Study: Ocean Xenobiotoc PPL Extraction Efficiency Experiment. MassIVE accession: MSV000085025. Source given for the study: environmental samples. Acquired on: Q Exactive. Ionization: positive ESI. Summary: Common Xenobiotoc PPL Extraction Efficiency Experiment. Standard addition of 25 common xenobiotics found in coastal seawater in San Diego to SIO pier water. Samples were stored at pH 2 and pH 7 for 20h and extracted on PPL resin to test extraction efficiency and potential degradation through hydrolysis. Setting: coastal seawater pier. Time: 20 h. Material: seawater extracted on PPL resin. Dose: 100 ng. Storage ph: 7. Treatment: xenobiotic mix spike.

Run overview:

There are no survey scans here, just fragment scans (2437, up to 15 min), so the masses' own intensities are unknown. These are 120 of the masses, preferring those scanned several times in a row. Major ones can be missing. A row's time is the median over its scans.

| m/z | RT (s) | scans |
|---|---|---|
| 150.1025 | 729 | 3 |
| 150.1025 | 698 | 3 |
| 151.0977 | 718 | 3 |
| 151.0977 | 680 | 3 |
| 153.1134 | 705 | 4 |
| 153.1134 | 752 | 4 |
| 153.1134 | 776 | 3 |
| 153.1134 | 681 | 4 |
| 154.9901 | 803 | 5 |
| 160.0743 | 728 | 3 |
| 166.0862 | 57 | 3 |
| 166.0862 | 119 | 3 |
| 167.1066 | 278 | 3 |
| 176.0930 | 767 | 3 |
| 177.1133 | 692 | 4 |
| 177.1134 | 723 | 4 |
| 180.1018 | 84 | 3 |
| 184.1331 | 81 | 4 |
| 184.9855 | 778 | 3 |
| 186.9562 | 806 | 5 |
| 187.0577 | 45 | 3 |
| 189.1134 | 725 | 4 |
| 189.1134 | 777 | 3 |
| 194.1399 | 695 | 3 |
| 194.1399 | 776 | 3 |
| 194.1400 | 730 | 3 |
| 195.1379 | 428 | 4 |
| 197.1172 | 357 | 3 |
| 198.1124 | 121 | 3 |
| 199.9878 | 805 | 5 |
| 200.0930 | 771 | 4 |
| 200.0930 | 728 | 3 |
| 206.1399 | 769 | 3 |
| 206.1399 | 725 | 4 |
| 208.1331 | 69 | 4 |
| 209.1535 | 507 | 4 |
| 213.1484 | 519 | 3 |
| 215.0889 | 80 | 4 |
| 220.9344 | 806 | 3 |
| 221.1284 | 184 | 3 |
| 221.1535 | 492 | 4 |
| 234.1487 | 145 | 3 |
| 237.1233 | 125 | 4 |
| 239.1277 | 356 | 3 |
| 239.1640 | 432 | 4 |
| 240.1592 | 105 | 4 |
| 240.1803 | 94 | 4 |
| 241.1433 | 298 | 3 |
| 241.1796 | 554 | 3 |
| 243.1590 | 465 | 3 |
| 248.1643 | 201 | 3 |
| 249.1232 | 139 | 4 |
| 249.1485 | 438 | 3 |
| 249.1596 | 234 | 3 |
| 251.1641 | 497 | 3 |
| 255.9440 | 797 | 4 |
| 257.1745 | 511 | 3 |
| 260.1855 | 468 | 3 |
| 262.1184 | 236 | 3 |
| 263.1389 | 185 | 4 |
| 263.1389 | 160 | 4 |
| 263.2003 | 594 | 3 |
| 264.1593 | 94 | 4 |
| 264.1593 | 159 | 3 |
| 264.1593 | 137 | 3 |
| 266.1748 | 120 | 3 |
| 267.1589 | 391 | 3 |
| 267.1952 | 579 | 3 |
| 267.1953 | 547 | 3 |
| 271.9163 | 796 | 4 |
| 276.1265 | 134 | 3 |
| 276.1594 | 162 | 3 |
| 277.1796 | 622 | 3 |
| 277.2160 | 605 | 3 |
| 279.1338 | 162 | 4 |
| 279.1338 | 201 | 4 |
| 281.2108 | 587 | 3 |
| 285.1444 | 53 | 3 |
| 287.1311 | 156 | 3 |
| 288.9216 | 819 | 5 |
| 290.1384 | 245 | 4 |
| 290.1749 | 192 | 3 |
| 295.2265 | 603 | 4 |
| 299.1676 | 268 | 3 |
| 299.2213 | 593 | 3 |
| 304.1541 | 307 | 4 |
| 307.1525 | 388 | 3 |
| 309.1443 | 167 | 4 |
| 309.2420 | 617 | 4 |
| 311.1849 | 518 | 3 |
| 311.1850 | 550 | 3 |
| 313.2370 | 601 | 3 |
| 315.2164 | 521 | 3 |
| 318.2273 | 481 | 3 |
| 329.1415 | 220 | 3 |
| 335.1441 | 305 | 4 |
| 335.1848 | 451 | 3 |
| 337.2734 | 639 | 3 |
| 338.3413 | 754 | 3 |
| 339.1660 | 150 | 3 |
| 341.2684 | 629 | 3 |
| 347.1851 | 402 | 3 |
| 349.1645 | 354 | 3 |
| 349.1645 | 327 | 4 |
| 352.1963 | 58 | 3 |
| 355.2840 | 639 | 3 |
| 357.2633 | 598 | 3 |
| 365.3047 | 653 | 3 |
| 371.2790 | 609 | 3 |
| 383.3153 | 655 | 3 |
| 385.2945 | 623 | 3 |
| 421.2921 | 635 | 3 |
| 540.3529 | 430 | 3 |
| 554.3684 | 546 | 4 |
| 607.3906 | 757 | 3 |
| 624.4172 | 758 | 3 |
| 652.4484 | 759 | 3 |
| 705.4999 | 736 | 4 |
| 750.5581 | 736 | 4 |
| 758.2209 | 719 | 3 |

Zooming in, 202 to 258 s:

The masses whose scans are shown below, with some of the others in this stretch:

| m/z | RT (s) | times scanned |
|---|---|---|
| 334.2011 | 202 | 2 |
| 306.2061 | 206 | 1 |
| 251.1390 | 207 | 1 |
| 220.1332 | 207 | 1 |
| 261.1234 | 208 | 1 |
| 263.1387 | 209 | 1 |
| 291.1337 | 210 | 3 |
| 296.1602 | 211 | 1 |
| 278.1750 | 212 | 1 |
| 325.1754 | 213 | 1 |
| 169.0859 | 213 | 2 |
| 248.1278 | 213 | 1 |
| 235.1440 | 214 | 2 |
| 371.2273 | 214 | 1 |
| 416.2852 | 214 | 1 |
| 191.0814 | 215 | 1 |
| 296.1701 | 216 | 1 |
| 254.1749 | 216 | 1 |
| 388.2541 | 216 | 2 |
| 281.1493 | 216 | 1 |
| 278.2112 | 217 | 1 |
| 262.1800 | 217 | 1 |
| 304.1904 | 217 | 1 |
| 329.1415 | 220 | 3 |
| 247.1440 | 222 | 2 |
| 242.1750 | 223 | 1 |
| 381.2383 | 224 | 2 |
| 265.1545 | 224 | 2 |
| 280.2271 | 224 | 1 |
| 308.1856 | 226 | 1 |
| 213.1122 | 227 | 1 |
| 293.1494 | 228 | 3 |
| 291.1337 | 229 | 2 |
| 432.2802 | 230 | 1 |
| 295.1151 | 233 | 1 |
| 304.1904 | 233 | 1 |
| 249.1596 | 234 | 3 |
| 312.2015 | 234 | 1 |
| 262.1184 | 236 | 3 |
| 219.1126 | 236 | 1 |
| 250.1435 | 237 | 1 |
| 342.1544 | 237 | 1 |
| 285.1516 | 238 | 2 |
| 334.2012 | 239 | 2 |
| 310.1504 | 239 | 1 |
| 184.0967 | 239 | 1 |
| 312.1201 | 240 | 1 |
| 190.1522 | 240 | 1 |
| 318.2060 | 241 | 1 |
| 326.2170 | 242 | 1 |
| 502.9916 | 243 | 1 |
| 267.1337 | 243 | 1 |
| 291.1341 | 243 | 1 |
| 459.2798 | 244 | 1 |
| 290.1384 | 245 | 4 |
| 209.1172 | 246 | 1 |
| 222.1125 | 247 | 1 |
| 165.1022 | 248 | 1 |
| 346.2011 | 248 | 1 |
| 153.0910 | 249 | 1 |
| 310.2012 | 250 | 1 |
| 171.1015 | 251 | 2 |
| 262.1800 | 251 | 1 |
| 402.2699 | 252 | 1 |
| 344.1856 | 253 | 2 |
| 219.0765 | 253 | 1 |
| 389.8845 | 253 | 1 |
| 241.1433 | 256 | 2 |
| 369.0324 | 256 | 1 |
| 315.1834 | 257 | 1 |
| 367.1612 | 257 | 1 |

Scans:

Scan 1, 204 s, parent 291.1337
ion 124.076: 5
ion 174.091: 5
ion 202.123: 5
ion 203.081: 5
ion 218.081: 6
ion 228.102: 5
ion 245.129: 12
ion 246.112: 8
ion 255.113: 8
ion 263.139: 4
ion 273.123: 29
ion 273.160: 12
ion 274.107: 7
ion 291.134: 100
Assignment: Ion formula C15H19N2O4+; adduct and structure open. (p = 0.99).
Peaks: m/z 124.076 C7H10NO+ (loss of C8H9NO3); m/z 174.091 C11H12NO+ (loss of C4H7NO3); m/z 202.123 C13H16NO+ (loss of C2H3NO3); m/z 203.081 C11H11N2O2+ (loss of C4H8O2); m/z 218.081 C12H12NO3+ (loss of C3H7NO); m/z 228.102 C14H14NO2+ (loss of CH5NO2); m/z 245.129 C14H17N2O2+ (loss of CH2O2); m/z 255.113 C15H15N2O2+ (loss of 2 H2O); m/z 263.139 C14H19N2O3+ (loss of CO); m/z 273.123 C15H17N2O3+ (loss of H2O); m/z 274.107 C15H16NO4+ (loss of NH3); m/z 291.134 precursor

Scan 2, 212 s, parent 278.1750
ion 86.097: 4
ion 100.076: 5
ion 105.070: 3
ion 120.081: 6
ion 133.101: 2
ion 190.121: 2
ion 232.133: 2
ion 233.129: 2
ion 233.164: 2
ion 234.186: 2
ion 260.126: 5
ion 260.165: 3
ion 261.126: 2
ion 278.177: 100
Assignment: Ion formula C16H24NO3+; adduct and structure open. (p = 1.00).
Peaks: m/z 86.097 C5H12N+ (loss of C11H12O3); m/z 100.076 C5H10NO+ (loss of C11H14O2); m/z 105.070 C8H9+ (loss of C8H15NO3); m/z 120.081 C8H10N+ (loss of C8H14O3); m/z 234.186 C15H24NO+ (loss of CO2); m/z 260.165 C16H22NO2+ (loss of H2O); m/z 278.177 precursor

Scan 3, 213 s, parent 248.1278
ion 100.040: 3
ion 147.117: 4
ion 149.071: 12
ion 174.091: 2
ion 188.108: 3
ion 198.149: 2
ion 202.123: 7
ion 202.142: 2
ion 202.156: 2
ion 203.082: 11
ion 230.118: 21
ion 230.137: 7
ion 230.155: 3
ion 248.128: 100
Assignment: Ion formula probably C14H18NO3+. (p = 0.79).
Peaks: m/z 100.040 C4H6NO2+ (loss of C10H12O); m/z 147.117 C11H15+ (loss of C3H3NO3); m/z 174.091 C11H12NO+ (loss of C3H6O2); m/z 188.108 C12H14NO+ (loss of C2H4O2); m/z 202.123 C13H16NO+ (loss of CH2O2); m/z 230.118 C14H16NO2+ (loss of H2O); m/z 248.128 precursor

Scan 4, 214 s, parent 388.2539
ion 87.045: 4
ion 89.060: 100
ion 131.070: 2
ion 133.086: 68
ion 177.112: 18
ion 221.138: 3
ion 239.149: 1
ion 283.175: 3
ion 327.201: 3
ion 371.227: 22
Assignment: Octaethylene glycol, OCCOCCOCCOCCOCCOCCOCCOCCO; C16H34O9, [M+NH4]+. No standard was run. (p = 0.91). Likely class: Organooxygen compounds.
Peaks: m/z 87.045 C4H7O2+; m/z 89.060 C4H9O2+ from *CCOCCO; m/z 177.112 C8H17O4+ from *CCOCCOCCOCCO; m/z 371.227 C16H35O9+ (loss of NH3)
Candidates for C16H34O9 [M+NH4]+, with the chance of each: Octaethylene glycol, OCCOCCOCCOCCOCCOCCOCCOCCO (0.91); other (0.09)

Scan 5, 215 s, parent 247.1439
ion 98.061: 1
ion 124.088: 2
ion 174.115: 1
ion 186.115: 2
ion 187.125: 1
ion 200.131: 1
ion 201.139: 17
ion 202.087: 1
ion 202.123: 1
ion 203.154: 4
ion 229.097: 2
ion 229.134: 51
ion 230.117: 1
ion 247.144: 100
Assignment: Ion formula C14H19N2O2+; adduct and structure open. (p = 1.00).
Peaks: m/z 201.139 C13H17N2+ (loss of CH2O2); m/z 203.154 C13H19N2+ (loss of CO2); m/z 229.134 C14H17N2O+ (loss of H2O); m/z 247.144 precursor

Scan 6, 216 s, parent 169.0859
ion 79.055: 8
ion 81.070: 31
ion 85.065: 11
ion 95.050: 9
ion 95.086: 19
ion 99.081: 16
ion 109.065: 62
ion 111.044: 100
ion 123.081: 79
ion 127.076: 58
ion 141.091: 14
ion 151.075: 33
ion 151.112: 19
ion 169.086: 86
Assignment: Ion formula C9H13O3+; adduct and structure open. (p = 1.00).
Peaks: m/z 79.055 C6H7+ (loss of C3H6O3); m/z 81.070 C6H9+ (loss of C3H4O3); m/z 85.065 C5H9O+ (loss of C4H4O2); m/z 95.050 C6H7O+ (loss of C3H6O2); m/z 95.086 C7H11+ (loss of C2H2O3); m/z 99.081 C6H11O+ (loss of C3H2O2); m/z 109.065 C7H9O+ (loss of C2H4O2); m/z 111.044 C6H7O2+ (loss of C3H6O); m/z 123.081 C8H11O+ (loss of CH2O2); m/z 127.076 C7H11O2+ (loss of C2H2O); m/z 141.091 C8H13O2+ (loss of CO); m/z 151.075 C9H11O2+ (loss of H2O); m/z 169.086 precursor

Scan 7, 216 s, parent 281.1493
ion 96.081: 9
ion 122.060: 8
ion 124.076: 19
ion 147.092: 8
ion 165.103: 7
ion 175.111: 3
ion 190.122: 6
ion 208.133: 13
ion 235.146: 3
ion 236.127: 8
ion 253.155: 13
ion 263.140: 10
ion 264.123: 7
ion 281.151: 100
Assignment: Ion formula C14H21N2O4+; adduct and structure open. (p = 0.91).
Peaks: m/z 96.081 C6H10N+ (loss of C8H11NO4); m/z 122.060 C7H8NO+ (loss of C7H13NO3); m/z 124.076 C7H10NO+ (loss of C7H11NO3); m/z 147.092 C9H11N2+ (loss of C5H10O4); m/z 165.103 C9H13N2O+ (loss of C5H8O3); m/z 175.111 C12H15O+ (loss of C2H6N2O3); m/z 190.122 C12H16NO+ (loss of C2H5NO3); m/z 208.133 C12H18NO2+ (loss of C2H3NO2); m/z 253.155 C13H21N2O3+ (loss of CO); m/z 263.140 C14H19N2O3+ (loss of H2O); m/z 264.123 C14H18NO4+ (loss of NH3); m/z 281.151 precursor

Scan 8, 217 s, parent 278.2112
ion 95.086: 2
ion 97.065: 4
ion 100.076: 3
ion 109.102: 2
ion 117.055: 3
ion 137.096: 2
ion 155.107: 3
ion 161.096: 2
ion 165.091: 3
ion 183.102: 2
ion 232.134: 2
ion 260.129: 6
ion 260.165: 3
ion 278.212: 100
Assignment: Ion formula C17H28NO2+; adduct and structure open. (p = 0.95).
Peaks: m/z 95.086 C7H11+ (loss of C10H17NO2); m/z 97.065 C6H9O+ (loss of C11H19NO); m/z 100.076 C5H10NO+ (loss of C12H18O); m/z 109.102 C8H13+ (loss of C9H15NO2); m/z 137.096 C9H13O+ (loss of C8H15NO); m/z 155.107 C9H15O2+ (loss of C8H13N); m/z 161.096 C11H13O+ (loss of C6H15NO); m/z 165.091 C10H13O2+ (loss of C7H15N); m/z 278.212 precursor

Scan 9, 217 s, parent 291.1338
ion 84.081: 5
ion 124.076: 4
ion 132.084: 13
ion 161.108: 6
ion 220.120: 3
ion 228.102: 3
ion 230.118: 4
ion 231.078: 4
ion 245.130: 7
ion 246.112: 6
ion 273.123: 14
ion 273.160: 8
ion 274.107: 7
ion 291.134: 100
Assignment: Ion formula C15H19N2O4+; adduct and structure open. (p = 0.98).
Peaks: m/z 84.081 C5H10N+; m/z 124.076 C7H10NO+ (loss of C8H9NO3); m/z 161.108 C10H13N2+ (loss of C5H6O4); m/z 228.102 C14H14NO2+ (loss of CH5NO2); m/z 230.118 C14H16NO2+ (loss of CH3NO2); m/z 273.123 C15H17N2O3+ (loss of H2O); m/z 291.134 precursor

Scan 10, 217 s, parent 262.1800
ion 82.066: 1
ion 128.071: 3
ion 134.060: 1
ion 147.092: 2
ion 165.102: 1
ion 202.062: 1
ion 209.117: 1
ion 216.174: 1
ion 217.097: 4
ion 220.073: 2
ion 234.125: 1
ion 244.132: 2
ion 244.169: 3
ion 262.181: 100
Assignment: Ion C16H24NO2+, likely [M+H]+ of C16H23NO2; structure open.

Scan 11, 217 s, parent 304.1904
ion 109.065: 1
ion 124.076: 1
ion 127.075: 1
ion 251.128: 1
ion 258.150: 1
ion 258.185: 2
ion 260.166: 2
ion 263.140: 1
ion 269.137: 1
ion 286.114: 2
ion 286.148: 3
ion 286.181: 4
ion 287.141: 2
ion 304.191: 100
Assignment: Ion formula C18H26NO3+; adduct and structure open. (p = 0.93).
Peaks: m/z 109.065 C7H9O+ (loss of C11H17NO2); m/z 124.076 C7H10NO+ (loss of C11H16O2); m/z 127.075 C7H11O2+ (loss of C11H15NO); m/z 258.150 C16H20NO2+ (loss of C2H6O); m/z 258.185 C17H24NO+ (loss of CH2O2); m/z 260.166 C16H22NO2+ (loss of C2H4O); m/z 286.181 C18H24NO2+ (loss of H2O); m/z 304.191 precursor

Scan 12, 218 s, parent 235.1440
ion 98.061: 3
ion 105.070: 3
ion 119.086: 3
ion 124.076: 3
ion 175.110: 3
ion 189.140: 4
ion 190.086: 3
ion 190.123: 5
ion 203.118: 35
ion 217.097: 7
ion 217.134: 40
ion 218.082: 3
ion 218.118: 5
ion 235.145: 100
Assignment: Ion formula C13H19N2O2+; adduct and structure open. A better scan would help confirm this. (p = 0.97).
Peaks: m/z 98.061 C5H8NO+ (loss of C8H11NO); m/z 105.070 C8H9+ (loss of C5H10N2O2); m/z 119.086 C9H11+ (loss of C4H8N2O2); m/z 124.076 C7H10NO+ (loss of C6H9NO); m/z 190.086 C11H12NO2+ (loss of C2H7N); m/z 190.123 C12H16NO+ (loss of CH3NO); m/z 203.118 C12H15N2O+ (loss of CH4O); m/z 217.134 C13H17N2O+ (loss of H2O); m/z 218.118 C13H16NO2+ (loss of NH3); m/z 235.145 precursor

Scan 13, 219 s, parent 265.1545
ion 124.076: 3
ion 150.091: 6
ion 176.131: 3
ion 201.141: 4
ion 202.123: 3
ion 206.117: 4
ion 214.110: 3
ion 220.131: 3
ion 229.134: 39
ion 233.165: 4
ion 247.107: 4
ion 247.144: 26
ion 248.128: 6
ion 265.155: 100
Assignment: Ion formula C14H21N2O3+; adduct and structure open. (p = 0.99).
Peaks: m/z 124.076 C7H10NO+ (loss of C7H11NO2); m/z 150.091 C9H12NO+ (loss of C5H9NO2); m/z 202.123 C13H16NO+ (loss of CH5NO2); m/z 206.117 C12H16NO2+ (loss of C2H5NO); m/z 229.134 C14H17N2O+ (loss of 2 H2O); m/z 247.144 C14H19N2O2+ (loss of H2O); m/z 248.128 C14H18NO3+ (loss of NH3); m/z 265.155 precursor

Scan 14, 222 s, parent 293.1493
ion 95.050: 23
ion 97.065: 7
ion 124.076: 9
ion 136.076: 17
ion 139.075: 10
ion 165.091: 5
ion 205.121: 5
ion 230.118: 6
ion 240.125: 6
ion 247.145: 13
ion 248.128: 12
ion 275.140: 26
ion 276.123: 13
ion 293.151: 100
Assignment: Ion formula C15H21N2O4+; adduct and structure open. (p = 1.00).
Peaks: m/z 95.050 C6H7O+ (loss of C9H14N2O3); m/z 97.065 C6H9O+ (loss of C9H12N2O3); m/z 124.076 C7H10NO+ (loss of C8H11NO3); m/z 136.076 C8H10NO+ (loss of C7H11NO3); m/z 139.075 C8H11O2+ (loss of C7H10N2O2); m/z 165.091 C10H13O2+ (loss of C5H8N2O2); m/z 230.118 C14H16NO2+ (loss of CH5NO2); m/z 247.145 C14H19N2O2+ (loss of CH2O2); m/z 248.128 C14H18NO3+ (loss of CH3NO); m/z 275.140 C15H19N2O3+ (loss of H2O); m/z 276.123 C15H18NO4+ (loss of NH3); m/z 293.151 precursor
Candidates for C15H20N2O4 [M+H]+, with the chance of each: Bripiodionen, CC(C)C1OC(=C2C(=O)C(CC(N)=O)N=C2O)C=CC1C (0.08); Epiderstatin, CC1CC(C)C(O)=NC1=CC(=O)CC1CC(=O)N=C(O)C1 (0.04); other (0.88)

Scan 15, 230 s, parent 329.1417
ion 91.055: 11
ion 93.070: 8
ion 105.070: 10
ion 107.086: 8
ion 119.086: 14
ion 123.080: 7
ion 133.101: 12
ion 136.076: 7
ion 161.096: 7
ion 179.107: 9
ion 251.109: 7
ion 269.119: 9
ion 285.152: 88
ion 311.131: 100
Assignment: Candidate ion formulas, none certain: C16H25O5S+, score 0.48. Losses from the precursor: H2O to 311.131, CO2 to 285.152. Fragments with one fitting formula: 136.076 C8H10NO+, 123.080 C8H11O+, 119.086 C9H11+, 107.086 C8H11+, 105.070 C8H9+, 93.070 C7H9+, 91.055 C7H7+.

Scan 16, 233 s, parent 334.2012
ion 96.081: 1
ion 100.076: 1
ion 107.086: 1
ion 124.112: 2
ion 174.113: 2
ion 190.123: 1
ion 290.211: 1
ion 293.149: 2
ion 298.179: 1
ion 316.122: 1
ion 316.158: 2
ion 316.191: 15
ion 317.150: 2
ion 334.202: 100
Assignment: Ion C19H28NO4+, likely [M+H]+ of C19H27NO4; structure open. (p = 0.84).
Peaks: m/z 96.081 C6H10N+; m/z 100.076 C5H10NO+; m/z 107.086 C8H11+; m/z 124.112 C8H14N+; m/z 174.113 C8H16NO3+ (loss of C11H12O); m/z 190.123 C12H16NO+ (loss of C7H12O3); m/z 316.191 C19H26NO3+ (loss of H2O); m/z 334.202 precursor
Candidates for C19H27NO4 [M+H]+, with the chance of each: Drotebanol, COc1ccc2c(c1OC)C13CCN(C)C(C2)C1(O)CCC(O)C3 (0.14); C=C1CC(O)C2C(OC(=O)C2N2CCCCC2)C2C(C)C(=O)CC12 (0.06); CC1CN2C(=O)C3CCCC4(O)C(O)CCC45C(=O)C1CC2C35C (0.04); other (0.76)

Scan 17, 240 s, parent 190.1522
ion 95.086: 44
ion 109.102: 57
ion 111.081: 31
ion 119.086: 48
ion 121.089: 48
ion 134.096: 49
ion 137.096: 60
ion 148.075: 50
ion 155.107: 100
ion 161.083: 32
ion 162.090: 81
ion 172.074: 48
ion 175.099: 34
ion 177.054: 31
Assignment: Unassigned.

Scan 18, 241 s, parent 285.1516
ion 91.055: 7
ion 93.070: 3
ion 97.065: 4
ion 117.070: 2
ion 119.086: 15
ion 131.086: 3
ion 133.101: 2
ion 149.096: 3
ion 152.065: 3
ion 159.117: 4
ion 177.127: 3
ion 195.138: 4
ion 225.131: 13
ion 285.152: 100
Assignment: Ion formula probably C15H25O3S+. (p = 0.85).
Peaks: m/z 91.055 C7H7+ (loss of C8H18O3S); m/z 93.070 C7H9+ (loss of C8H16O3S); m/z 97.065 C6H9O+ (loss of C9H16O2S); m/z 117.070 C9H9+; m/z 119.086 C9H11+ (loss of C6H14O3S); m/z 131.086 C10H11+; m/z 149.096 C10H13O+ (loss of C5H12O2S); m/z 152.065 C9H12S+•; m/z 159.117 C12H15+; m/z 177.127 C12H17O+ (loss of C3H8O2S); m/z 195.138 C12H19O2+ (loss of C3H6OS); m/z 225.131 C13H21OS+ (loss of C2H4O2); m/z 285.152 precursor

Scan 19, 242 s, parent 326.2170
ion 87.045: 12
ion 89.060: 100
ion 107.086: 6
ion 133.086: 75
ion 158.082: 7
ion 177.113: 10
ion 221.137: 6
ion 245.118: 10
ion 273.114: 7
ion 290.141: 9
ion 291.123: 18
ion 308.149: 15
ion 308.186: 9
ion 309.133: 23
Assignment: Ion formula probably C14H32NO7+. (p = 0.75).
Peaks: m/z 87.045 C4H7O2+; m/z 89.060 C4H9O2+; m/z 107.086 C8H11+; m/z 158.082 C7H12NO3+; m/z 177.113 C8H17O4+ (loss of C6H15NO3)

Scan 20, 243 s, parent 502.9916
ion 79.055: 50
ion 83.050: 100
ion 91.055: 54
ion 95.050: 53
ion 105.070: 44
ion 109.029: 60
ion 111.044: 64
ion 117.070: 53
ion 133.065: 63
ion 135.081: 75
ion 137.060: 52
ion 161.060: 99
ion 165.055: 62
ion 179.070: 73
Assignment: Candidate ion formulas, none certain: C15H12NaO18+, score 0.10. Fragments with one fitting formula: 135.081 C9H11O+, 117.070 C9H9+, 111.044 C6H7O2+, 109.029 C6H5O2+, 105.070 C8H9+, 95.050 C6H7O+, 91.055 C7H7+, 83.050 C5H7O+, 79.055 C6H7+. Commonly read as 91.055 (benzyl or tropylium), though other structures fit.

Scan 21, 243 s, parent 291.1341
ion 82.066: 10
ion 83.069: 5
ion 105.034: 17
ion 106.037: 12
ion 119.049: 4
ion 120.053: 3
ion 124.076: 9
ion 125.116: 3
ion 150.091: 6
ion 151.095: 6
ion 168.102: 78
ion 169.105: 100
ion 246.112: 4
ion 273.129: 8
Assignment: Fragments with one fitting formula: 150.091 C9H12NO+, 124.076 C7H10NO+, 82.066 C5H8N+.

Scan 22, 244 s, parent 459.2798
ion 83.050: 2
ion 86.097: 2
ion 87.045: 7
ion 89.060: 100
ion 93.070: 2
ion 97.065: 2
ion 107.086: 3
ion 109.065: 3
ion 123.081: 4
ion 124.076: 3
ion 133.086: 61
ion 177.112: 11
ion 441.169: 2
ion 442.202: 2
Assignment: Likely decaethylene glycol, OCCOCCOCCOCCOCCOCCOCCOCCOCCOCCO (C20H42O11, [M+H]+). (p = 0.88). Likely class: Organooxygen compounds.
Peaks: m/z 87.045 C4H7O2+; m/z 89.060 C4H9O2+ from *CCOCCO; m/z 177.112 C8H17O4+ from *CCOCCOCCOCCO
Candidates for C20H42O11 [M+H]+, with the chance of each: decaethylene glycol, OCCOCCOCCOCCOCCOCCOCCOCCOCCOCCO (0.88); other (0.12)

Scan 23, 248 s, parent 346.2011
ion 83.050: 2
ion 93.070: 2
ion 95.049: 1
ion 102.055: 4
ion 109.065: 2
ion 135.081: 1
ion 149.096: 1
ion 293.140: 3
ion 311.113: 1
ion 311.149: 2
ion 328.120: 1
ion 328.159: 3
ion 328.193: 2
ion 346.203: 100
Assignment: Fragments with one fitting formula: 149.096 C10H13O+, 135.081 C9H11O+, 109.065 C7H9O+, 102.055 C4H8NO2+, 95.049 C6H7O+, 93.070 C7H9+, 83.050 C5H7O+.

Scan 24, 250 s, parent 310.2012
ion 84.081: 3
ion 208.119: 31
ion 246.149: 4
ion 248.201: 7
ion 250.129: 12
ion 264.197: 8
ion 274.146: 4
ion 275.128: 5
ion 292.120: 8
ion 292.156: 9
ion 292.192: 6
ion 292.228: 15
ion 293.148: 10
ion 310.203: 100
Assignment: Ion formula probably C17H28NO4+. A better scan would help confirm this.

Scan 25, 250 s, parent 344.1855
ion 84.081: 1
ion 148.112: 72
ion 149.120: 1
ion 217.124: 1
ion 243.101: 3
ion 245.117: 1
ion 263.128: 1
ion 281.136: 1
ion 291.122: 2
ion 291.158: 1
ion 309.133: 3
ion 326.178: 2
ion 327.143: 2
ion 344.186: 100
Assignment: Ion formula probably C20H26NO4+. (p = 0.83).
Peaks: m/z 148.112 C10H14N+ (loss of C10H12O4); m/z 344.186 precursor

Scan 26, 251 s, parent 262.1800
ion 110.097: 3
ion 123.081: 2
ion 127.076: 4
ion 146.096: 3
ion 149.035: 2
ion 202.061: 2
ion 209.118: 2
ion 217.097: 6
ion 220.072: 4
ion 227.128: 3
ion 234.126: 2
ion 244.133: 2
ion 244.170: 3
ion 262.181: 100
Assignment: Ion formula C16H24NO2+; adduct and structure open. (p = 0.92).
Peaks: m/z 110.097 C7H12N+ (loss of C9H12O2); m/z 123.081 C8H11O+ (loss of C8H13NO); m/z 127.076 C7H11O2+ (loss of C9H13N); m/z 146.096 C10H12N+ (loss of C6H12O2); m/z 244.170 C16H22NO+ (loss of H2O); m/z 262.181 precursor

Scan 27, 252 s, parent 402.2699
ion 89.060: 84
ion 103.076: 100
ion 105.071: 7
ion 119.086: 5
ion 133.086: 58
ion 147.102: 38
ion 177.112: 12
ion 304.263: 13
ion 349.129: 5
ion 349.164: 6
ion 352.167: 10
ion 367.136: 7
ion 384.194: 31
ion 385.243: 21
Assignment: [M+NH4]+ of C17H36O9; a weak lead is COCCOCCOCCOCCOCCOCCOCCOCCO or something close to it. (p = 0.51).
Peaks: m/z 89.060 C4H9O2+; m/z 103.076 C5H11O2+; m/z 105.071 C8H9+; m/z 119.086 C9H11+; m/z 147.102 C7H15O3+; m/z 177.112 C8H17O4+; m/z 385.243 C17H37O9+ (loss of NH3)
Candidates for C17H36O9 [M+NH4]+, with the chance of each: COCCOCCOCCOCCOCCOCCOCCOCCO (0.36); other (0.64)

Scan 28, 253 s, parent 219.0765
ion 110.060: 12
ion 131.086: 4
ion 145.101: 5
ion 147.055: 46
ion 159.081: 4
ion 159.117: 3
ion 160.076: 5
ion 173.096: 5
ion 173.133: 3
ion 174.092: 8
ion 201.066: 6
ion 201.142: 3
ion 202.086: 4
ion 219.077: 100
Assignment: Ion C11H11N2O3+, likely [M+H]+ of C11H10N2O3; structure open. (p = 0.78).
Peaks: m/z 110.060 C6H8NO+ (loss of C5H3NO2); m/z 131.086 C10H11+ (loss of CN2O3); m/z 147.055 C8H7N2O+ (loss of C3H4O2); m/z 160.076 C10H10NO+ (loss of CHNO2); m/z 201.066 C11H9N2O2+ (loss of H2O); m/z 219.077 precursor

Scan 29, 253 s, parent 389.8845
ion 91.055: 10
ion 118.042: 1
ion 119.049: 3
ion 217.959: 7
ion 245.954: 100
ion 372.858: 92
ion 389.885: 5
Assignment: Losses from the precursor: NH3 to 372.858. Fragments with one fitting formula: 91.055 C7H7+.

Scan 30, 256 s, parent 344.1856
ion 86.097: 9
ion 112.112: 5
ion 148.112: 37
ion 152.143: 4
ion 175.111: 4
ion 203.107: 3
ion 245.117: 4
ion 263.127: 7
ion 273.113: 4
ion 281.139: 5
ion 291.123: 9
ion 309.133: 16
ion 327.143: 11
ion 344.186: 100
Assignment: Ion formula probably C20H26NO4+. A better scan would help confirm this. (p = 0.83).
Peaks: m/z 86.097 C5H12N+; m/z 112.112 C7H14N+; m/z 148.112 C10H14N+ (loss of C10H12O4); m/z 152.143 C10H18N+ (loss of C10H8O4); m/z 175.111 C12H15O+ (loss of C8H11NO3); m/z 203.107 C13H15O2+ (loss of C7H11NO2); m/z 245.117 C15H17O3+ (loss of C5H9NO); m/z 263.127 C15H19O4+ (loss of C5H7N); m/z 273.113 C16H17O4+ (loss of C4H9N); m/z 344.186 precursor

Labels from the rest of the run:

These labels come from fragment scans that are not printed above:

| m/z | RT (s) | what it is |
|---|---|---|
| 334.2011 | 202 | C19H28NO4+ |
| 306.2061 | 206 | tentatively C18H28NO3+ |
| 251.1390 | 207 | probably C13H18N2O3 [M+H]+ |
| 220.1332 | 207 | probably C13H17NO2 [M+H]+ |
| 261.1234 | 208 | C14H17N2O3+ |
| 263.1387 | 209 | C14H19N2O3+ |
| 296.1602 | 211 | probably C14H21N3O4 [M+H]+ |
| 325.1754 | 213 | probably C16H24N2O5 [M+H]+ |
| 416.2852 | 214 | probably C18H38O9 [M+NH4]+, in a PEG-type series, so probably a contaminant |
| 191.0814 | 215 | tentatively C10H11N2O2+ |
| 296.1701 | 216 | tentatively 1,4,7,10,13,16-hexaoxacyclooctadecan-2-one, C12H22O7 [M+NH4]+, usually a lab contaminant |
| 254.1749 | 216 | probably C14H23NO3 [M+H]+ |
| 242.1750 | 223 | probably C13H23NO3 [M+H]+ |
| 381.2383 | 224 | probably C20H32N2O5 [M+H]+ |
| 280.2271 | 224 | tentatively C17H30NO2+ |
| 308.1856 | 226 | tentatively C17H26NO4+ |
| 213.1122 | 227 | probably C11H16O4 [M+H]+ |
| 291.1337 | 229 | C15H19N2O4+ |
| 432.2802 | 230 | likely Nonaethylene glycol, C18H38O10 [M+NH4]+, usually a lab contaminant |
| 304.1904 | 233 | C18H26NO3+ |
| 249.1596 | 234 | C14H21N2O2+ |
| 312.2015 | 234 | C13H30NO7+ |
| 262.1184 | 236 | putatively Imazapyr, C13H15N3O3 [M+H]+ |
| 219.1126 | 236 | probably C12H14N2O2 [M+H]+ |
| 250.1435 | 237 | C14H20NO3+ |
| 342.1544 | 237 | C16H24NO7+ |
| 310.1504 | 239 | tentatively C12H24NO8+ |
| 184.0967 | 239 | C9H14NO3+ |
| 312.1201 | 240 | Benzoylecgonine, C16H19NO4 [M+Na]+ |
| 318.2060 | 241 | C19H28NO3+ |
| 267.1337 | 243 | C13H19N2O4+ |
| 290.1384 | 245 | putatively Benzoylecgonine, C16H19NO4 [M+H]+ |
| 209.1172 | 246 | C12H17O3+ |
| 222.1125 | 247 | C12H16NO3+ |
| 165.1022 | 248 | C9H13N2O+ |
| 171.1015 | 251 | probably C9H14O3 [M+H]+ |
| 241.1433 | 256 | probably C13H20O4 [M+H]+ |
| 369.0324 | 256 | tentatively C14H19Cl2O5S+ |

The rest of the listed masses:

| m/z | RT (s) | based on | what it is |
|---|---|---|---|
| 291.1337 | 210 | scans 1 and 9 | C15H19N2O4+ |
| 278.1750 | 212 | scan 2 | C16H24NO3+ |
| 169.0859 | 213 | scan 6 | C9H13O3+ |
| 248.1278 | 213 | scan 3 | tentatively C14H18NO3+ |
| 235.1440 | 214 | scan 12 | probably C13H19N2O2+ |
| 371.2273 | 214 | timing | probably [M+H]+ of the molecule that gives 388.2541 (Octaethylene glycol), usually a lab contaminant |
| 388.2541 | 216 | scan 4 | Octaethylene glycol, C16H34O9 [M+NH4]+, usually a lab contaminant |
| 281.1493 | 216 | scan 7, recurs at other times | C14H21N2O4+ (perhaps background, or a peak's tail) |
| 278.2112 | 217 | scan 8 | C17H28NO2+ |
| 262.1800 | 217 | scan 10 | probably C16H23NO2 [M+H]+ |
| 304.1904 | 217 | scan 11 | C18H26NO3+ |
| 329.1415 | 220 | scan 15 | unassigned |
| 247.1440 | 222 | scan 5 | C14H19N2O2+ |
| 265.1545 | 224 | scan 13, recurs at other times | C14H21N2O3+ (perhaps background, or a peak's tail) |
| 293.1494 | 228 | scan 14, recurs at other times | C15H21N2O4+ (perhaps background, or a peak's tail) |
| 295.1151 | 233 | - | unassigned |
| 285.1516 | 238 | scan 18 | tentatively C15H25O3S+ |
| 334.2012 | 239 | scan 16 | probably C19H27NO4 [M+H]+ |
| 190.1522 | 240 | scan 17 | unassigned |
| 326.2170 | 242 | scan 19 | tentatively C14H32NO7+ |
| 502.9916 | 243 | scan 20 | unassigned |
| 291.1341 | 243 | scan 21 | unassigned |
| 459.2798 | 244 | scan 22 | likely decaethylene glycol, C20H42O11 [M+H]+, usually a lab contaminant |
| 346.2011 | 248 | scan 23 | unassigned |
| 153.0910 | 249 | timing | probably [M+H-H2O]+ of the molecule that gives 171.1015 (C9H14O3) |
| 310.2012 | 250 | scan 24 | tentatively C17H28NO4+ |
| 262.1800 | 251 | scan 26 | C16H24NO2+ |
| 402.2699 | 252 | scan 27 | tentatively COCCOCCOCCOCCOCCOCCOCCOCCO or an isomer, C17H36O9 [M+NH4]+, usually a lab contaminant |
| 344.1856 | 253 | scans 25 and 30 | tentatively C20H26NO4+ |
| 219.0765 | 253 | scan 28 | probably C11H10N2O3 [M+H]+ |
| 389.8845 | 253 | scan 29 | unassigned |
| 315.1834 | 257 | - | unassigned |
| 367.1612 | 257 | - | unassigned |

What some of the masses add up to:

- At 216 s, 2 masses probably come from one molecule, Octaethylene glycol (C16H34O9), usually a lab contaminant: 388.2541 [M+NH4]+ and 371.2273 [M+H]+.
- At 251 s, 2 masses probably come from one molecule, C9H14O3: 171.1015 [M+H]+ and 153.0910 [M+H-H2O]+.